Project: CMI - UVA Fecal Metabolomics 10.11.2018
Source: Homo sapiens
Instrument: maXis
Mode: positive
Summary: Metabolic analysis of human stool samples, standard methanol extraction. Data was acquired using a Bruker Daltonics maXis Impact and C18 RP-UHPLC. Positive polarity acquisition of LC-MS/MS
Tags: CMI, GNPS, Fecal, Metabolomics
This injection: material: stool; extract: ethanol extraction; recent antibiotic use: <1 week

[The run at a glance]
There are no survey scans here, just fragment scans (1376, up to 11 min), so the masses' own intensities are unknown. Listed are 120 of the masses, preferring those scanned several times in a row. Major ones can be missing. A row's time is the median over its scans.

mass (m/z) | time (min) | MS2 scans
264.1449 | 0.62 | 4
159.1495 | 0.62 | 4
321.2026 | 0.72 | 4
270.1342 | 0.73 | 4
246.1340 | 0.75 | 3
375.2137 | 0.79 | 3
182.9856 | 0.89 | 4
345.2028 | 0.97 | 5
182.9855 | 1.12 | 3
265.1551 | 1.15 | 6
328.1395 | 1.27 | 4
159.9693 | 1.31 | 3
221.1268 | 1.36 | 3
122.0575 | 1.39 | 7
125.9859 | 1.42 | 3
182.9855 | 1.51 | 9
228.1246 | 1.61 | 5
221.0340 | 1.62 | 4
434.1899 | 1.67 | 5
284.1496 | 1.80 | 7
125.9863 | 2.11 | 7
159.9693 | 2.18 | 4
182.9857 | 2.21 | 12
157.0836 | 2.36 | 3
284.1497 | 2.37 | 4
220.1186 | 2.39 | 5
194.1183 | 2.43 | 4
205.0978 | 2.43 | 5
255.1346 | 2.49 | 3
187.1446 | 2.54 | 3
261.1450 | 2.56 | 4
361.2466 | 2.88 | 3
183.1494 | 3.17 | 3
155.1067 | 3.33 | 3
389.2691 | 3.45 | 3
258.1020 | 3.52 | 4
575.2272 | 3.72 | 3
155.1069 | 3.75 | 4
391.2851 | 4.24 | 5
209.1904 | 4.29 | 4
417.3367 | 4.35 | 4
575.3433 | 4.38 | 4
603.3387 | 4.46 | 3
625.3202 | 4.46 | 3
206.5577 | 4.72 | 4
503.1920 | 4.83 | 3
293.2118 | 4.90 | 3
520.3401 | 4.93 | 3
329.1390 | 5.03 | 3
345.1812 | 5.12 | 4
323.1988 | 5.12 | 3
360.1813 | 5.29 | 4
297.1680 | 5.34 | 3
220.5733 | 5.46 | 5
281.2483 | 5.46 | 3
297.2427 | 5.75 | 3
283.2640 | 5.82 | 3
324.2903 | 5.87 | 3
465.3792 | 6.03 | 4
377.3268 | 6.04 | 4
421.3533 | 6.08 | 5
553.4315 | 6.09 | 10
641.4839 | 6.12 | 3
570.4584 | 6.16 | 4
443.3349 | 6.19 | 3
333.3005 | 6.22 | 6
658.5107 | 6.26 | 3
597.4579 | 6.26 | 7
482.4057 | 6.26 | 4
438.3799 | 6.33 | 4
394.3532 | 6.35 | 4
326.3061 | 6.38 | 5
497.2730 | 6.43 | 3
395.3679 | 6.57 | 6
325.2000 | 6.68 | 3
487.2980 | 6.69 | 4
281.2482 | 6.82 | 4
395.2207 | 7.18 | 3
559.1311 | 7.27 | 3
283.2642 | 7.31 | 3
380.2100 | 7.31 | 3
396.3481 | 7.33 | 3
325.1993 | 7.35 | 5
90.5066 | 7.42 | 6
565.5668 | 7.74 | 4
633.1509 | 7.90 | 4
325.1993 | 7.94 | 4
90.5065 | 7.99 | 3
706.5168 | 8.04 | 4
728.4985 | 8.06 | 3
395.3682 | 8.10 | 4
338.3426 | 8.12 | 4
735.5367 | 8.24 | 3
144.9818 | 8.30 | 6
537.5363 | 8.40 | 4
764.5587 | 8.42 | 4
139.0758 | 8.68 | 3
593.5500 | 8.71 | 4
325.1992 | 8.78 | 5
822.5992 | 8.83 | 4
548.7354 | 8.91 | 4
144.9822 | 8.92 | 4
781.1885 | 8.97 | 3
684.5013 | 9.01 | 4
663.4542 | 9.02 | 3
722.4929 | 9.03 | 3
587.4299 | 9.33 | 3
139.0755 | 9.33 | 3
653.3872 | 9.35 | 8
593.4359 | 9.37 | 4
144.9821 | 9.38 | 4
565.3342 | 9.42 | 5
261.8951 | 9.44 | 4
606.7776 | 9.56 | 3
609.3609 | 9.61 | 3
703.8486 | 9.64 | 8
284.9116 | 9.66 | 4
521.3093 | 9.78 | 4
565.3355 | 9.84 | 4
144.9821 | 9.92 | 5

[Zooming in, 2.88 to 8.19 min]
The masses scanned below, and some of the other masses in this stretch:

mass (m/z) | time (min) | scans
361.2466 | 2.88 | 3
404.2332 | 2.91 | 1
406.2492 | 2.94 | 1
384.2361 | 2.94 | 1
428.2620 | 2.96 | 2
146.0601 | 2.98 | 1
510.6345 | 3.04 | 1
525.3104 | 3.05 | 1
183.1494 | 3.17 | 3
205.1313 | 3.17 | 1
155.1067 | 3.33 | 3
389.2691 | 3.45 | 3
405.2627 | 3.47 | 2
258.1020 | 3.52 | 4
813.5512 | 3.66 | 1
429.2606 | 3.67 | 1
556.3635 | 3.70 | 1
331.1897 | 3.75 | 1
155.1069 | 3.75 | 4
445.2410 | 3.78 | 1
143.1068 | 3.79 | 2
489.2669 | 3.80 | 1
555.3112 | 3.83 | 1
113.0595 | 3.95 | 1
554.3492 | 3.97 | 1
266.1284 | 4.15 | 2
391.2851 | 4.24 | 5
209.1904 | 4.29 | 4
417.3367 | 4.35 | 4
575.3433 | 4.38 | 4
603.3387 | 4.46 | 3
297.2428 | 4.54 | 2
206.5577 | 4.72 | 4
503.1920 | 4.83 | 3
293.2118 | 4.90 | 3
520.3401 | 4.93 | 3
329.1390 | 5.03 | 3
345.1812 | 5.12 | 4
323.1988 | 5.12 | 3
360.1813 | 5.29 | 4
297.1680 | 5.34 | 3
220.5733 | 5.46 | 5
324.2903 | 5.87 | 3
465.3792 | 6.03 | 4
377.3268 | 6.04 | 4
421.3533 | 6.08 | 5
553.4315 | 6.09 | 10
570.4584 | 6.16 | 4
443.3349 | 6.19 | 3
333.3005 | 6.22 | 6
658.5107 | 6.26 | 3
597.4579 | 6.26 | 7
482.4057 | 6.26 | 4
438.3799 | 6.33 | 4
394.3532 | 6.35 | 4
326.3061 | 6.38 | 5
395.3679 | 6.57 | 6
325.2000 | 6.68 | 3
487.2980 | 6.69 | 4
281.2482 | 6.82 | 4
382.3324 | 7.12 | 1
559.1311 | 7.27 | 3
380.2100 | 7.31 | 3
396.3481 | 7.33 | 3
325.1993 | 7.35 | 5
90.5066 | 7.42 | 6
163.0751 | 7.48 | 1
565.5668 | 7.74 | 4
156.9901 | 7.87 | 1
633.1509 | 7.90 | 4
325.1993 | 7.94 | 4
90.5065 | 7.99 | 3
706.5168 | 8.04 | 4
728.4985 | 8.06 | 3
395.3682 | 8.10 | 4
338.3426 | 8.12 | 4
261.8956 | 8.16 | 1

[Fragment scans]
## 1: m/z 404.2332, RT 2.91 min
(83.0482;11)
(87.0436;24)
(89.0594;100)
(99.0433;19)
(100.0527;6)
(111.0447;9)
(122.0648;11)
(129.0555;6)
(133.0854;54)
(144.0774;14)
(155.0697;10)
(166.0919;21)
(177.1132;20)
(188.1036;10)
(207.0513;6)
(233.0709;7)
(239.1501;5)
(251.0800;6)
Small ions: 89.0594 C4H9O2+, 87.0436 C4H7O2+. Often a marker: 89.0594 (polyethylene glycol unit); isomers are possible.

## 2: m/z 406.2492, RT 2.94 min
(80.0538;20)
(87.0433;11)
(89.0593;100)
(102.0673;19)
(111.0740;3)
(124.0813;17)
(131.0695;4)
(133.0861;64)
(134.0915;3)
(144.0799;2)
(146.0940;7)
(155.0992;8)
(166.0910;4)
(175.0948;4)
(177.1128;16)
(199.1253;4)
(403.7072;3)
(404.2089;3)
Small ions: 133.0861 C6H13O3+, 89.0593 C4H9O2+. Often a marker: 133.0861 (polyethylene glycol unit), 89.0593 (polyethylene glycol unit); isomers are possible.

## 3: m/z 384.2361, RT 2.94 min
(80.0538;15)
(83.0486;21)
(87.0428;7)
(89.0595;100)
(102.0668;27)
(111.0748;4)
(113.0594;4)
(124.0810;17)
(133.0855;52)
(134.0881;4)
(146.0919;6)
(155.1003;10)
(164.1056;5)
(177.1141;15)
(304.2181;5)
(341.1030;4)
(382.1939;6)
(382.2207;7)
Small ions: 146.0919 C5H12N3O2+, 133.0855 C6H13O3+, 89.0595 C4H9O2+. Often a marker: 133.0855 (polyethylene glycol unit), 89.0595 (polyethylene glycol unit); isomers are possible.

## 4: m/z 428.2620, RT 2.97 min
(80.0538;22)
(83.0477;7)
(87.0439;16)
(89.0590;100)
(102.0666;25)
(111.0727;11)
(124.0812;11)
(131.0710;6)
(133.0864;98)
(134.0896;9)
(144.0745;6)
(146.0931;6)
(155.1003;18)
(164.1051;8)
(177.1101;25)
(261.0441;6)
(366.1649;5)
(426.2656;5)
Small ions: 133.0864 C6H13O3+, 102.0666 C3H8N3O+, 87.0439 C4H7O2+. Often a marker: 133.0864 (polyethylene glycol unit); isomers are possible.

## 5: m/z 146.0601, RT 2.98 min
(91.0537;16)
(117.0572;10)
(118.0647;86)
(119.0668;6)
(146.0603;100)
Composition C9H8NO+; not identified further.
Peaks: 91.0537 = C7H7+ loss of C2HNO | 117.0572 = C8H7N+• | 118.0647 = C8H8N+ loss of CO | 146.0603 = precursor

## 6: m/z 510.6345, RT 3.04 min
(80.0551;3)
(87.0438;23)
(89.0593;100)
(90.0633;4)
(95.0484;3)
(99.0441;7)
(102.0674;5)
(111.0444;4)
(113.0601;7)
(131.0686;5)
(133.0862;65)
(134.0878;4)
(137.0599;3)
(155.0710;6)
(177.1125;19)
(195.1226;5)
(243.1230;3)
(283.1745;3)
Small ions: 133.0862 C6H13O3+, 113.0601 C6H9O2+, 99.0441 C5H7O2+, 89.0593 C4H9O2+, 87.0438 C4H7O2+. Often a marker: 133.0862 (polyethylene glycol unit), 89.0593 (polyethylene glycol unit); isomers are possible.

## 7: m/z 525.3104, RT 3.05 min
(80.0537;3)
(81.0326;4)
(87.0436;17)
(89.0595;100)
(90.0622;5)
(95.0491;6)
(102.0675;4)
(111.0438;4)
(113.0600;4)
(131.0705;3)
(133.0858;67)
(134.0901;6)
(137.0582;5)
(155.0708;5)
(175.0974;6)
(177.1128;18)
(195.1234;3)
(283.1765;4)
Small ions: 155.0708 C8H11O3+, 133.0858 C6H13O3+, 95.0491 C6H7O+, 89.0595 C4H9O2+, 87.0436 C4H7O2+. Often a marker: 133.0858 (polyethylene glycol unit), 89.0595 (polyethylene glycol unit); isomers are possible.

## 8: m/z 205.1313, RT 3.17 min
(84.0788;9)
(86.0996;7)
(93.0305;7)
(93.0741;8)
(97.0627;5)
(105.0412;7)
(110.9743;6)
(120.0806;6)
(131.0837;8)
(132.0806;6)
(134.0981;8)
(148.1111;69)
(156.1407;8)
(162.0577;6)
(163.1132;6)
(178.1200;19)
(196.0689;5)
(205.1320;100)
Ion C10H18N2NaO+, likely [M+Na]+ of C10H18N2O; structure open. This ion alone may not settle the call.
Peaks: 93.0305 = C4H6NaO+ | 97.0627 = C4H10NaO+ | 120.0806 = C8H10N+ | 132.0806 = C9H10N+ | 148.1111 = C10H14N+ | 178.1200 = C9H17NNaO+ loss of HCN | 205.1320 = precursor

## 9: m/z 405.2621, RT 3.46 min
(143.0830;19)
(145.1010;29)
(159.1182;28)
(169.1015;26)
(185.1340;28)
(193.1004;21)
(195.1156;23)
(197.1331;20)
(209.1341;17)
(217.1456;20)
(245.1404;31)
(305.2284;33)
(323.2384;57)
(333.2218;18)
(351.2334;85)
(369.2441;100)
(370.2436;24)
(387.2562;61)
Ion formula probably C22H38NaO5+.

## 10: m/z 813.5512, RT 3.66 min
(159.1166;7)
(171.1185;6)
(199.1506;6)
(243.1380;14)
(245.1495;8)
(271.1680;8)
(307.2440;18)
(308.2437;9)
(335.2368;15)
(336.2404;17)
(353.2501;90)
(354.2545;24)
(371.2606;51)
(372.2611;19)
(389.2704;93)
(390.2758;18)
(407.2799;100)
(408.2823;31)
Composition C48H77O10+; not identified further.

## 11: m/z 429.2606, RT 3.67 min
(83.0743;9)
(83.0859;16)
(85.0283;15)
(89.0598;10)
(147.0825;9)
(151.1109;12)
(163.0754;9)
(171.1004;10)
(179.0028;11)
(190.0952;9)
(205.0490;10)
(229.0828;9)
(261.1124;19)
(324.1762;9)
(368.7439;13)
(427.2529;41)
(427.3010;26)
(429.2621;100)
Composition C24H38NaO5+; not identified further. This ion alone may not settle the call.

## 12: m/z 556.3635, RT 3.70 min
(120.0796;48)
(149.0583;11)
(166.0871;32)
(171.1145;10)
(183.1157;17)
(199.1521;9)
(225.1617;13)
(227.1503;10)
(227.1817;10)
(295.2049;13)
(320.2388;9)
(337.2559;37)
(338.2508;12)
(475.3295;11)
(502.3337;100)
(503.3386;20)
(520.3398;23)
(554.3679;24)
Composition C33H50NO6+; not identified further.

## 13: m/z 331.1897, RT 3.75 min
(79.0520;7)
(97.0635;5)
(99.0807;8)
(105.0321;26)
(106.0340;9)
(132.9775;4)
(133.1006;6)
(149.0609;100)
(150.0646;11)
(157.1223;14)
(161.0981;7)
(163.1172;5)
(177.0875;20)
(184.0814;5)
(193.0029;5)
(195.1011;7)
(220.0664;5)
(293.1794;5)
Ion formula probably C18H28NaO4+. A better scan would help confirm this.

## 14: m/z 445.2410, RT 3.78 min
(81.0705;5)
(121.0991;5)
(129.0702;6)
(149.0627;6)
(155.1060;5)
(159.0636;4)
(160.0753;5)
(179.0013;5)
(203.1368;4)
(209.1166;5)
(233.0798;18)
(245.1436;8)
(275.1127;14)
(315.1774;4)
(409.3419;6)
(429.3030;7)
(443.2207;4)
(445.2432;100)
Small ions: 160.0753 C10H10NO+, 129.0702 C10H9+.

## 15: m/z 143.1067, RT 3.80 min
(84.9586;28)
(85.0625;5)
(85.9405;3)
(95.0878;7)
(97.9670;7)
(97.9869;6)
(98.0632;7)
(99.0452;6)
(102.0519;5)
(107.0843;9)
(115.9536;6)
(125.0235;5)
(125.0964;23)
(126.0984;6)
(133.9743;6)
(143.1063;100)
Ion C8H15O2+, likely [M+H]+ of C8H14O2; structure open.

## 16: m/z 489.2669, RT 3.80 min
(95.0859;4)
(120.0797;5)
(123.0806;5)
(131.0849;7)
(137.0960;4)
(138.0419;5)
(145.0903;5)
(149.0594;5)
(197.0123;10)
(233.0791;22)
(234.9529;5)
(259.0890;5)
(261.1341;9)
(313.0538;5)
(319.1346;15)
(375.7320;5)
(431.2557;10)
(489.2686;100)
Small ions: 137.0960 C9H13O+, 123.0806 C8H11O+, 95.0859 C7H11+.

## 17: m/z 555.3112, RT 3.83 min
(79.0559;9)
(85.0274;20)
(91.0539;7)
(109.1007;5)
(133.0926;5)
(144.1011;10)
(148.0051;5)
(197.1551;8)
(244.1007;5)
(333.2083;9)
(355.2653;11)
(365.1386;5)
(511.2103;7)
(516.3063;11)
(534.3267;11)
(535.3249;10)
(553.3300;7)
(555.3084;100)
Small ions: 109.1007 C8H13+, 91.0539 C7H7+. Often a marker: 91.0539 (benzyl or tropylium); isomers are possible.

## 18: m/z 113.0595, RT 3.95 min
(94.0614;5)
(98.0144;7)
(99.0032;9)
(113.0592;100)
Ion formula probably C6H9O2+. Possibly formed in the source.

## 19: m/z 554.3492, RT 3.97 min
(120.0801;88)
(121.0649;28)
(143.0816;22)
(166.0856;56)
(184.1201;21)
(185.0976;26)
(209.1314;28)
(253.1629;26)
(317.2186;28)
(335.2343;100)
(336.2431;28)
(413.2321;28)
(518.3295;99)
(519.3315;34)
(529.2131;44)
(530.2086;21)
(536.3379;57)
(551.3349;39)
Ion formula probably C33H48NO6+.

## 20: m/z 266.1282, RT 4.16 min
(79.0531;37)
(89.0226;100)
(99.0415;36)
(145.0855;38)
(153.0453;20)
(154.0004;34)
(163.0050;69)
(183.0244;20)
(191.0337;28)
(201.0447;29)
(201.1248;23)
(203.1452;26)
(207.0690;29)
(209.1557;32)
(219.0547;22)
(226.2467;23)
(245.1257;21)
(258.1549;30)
Unknown.

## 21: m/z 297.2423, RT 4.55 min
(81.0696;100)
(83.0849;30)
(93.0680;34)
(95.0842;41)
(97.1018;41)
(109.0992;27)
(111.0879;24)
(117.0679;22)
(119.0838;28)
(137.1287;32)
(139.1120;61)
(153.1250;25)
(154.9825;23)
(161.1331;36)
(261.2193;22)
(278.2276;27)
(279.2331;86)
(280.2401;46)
Composition C18H33O3+; not identified further. Much of the strong signal is not assigned to this ion.

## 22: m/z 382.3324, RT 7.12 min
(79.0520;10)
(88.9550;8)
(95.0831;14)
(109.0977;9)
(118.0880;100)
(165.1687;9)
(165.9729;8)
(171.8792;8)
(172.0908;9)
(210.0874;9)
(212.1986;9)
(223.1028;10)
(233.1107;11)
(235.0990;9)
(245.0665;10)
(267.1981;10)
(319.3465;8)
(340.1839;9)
Ion formula probably C23H44NO3+. Much of the strong signal is not assigned to this ion.

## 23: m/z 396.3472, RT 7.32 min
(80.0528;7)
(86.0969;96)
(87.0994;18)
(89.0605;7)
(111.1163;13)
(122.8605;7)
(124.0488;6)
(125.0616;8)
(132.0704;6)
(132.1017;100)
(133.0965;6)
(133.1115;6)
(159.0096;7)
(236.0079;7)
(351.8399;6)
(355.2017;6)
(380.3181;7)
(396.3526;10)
Likely the lipid FA 18:1 amide of leucine (C24H45NO3, [M+H]+).
Peaks: 86.0969 = C5H12N+ | 111.1163 = C8H15+ | 132.1017 = C6H14NO2+

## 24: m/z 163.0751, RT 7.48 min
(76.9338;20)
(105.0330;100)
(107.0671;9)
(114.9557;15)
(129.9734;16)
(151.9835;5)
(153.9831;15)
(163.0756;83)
Ion C10H11O2+, likely [M+H]+ of C10H10O2; structure open. A better scan would help confirm this.
Peaks: 105.0330 = C7H5O+ loss of C3H6O | 163.0756 = precursor

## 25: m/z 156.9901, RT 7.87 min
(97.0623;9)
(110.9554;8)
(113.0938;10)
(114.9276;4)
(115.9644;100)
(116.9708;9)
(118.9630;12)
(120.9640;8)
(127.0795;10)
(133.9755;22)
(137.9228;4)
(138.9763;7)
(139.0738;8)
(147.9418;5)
Reads as inorganic or metal-containing ion. A better scan would help confirm this.

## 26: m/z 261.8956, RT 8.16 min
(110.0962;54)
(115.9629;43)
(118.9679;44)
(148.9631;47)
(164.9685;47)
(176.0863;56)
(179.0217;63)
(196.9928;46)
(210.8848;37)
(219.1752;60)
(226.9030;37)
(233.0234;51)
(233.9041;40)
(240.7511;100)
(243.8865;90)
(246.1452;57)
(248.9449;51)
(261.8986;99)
Reads as inorganic or metal-containing ion.

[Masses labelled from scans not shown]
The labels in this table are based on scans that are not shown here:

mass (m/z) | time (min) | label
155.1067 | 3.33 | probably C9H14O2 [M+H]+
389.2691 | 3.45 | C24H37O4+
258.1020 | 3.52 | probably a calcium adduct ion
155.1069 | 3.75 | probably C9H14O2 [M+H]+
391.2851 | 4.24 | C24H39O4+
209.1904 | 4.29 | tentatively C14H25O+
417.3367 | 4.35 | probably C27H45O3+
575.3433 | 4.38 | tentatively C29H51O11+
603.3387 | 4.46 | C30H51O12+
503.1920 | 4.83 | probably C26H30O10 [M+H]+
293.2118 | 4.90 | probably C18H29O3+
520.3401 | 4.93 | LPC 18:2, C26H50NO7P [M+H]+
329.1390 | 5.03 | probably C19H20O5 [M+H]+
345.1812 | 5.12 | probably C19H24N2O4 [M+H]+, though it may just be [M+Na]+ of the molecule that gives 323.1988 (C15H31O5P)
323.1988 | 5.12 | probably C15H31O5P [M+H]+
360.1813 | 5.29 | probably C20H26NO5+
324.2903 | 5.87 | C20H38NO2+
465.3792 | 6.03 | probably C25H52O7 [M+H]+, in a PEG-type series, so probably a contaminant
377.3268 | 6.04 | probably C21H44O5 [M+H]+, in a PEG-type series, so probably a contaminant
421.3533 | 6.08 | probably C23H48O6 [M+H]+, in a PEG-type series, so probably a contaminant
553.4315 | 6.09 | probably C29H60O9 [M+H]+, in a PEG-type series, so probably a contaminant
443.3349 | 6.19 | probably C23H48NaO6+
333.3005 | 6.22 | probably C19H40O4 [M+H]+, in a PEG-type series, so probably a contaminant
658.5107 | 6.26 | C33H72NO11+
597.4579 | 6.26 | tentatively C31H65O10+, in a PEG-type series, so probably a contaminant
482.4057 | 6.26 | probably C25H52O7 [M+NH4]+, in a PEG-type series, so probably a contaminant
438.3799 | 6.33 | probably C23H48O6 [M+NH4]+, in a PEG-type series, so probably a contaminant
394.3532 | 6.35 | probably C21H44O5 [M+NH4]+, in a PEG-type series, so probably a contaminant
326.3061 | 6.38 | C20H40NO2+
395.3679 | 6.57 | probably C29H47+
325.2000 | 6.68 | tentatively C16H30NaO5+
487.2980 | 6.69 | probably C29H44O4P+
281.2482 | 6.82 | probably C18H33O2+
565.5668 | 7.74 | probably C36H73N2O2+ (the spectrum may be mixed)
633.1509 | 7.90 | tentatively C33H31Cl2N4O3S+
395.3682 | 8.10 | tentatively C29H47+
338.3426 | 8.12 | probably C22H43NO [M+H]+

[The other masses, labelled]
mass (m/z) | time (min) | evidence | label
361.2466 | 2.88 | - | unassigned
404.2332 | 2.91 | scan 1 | unassigned
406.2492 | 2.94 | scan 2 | unassigned
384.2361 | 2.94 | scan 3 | unassigned
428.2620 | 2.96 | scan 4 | unassigned
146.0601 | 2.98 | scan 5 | C9H8NO+
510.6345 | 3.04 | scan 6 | unassigned
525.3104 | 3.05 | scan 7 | unassigned
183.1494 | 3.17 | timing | probably [M+H]+ of the molecule that gives 205.1313 (C10H18N2O)
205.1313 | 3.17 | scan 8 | probably C10H18N2O [M+Na]+
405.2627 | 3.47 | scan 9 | tentatively C22H38NaO5+
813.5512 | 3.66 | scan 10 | probably C48H77O10+
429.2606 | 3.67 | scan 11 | probably C24H38NaO5+
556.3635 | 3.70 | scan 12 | probably C33H50NO6+
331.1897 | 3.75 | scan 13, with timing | probably [2M+Na]+ of the molecule that gives 155.1069 (C9H14O2)
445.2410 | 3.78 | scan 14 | unassigned
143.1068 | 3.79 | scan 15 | probably C8H14O2 [M+H]+
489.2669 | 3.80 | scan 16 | unassigned
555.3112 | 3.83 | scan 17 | unassigned
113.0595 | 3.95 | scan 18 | tentatively C6H9O2+
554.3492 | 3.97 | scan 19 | tentatively C33H48NO6+
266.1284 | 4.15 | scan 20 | unassigned
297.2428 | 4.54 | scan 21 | probably C18H33O3+ (the spectrum may be mixed)
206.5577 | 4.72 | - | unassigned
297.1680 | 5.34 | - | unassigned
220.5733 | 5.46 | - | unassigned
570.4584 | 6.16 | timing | probably [M+NH4]+ of the molecule that gives 553.4315 (C29H60O9), in a PEG-type series, so probably a contaminant
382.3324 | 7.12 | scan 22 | tentatively C23H44NO3+ (the spectrum may be mixed)
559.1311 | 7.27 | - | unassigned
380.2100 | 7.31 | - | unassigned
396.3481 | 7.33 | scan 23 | likely FA 18:1 amide of leucine, C24H45NO3 [M+H]+
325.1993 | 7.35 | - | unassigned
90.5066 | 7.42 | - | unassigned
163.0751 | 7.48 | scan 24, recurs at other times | probably C10H10O2 [M+H]+ (perhaps background, or a peak's tail)
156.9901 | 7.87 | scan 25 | probably an inorganic or metal-containing ion
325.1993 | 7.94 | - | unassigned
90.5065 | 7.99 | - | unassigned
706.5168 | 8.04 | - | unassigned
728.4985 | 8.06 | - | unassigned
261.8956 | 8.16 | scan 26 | probably an inorganic or metal-containing ion

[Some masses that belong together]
- At 3.17 min, 2 masses probably come from one molecule, C10H18N2O: 205.1313 [M+Na]+ and 183.1494 [M+H]+.
- At 3.75 min, 2 masses probably come from one molecule, C9H14O2: 155.1069 [M+H]+ and 331.1897 [2M+Na]+.
- At 6.09 min, 2 masses probably come from one molecule, C29H60O9, in a PEG-type series, so probably a contaminant: 553.4315 [M+H]+ and 570.4584 [M+NH4]+.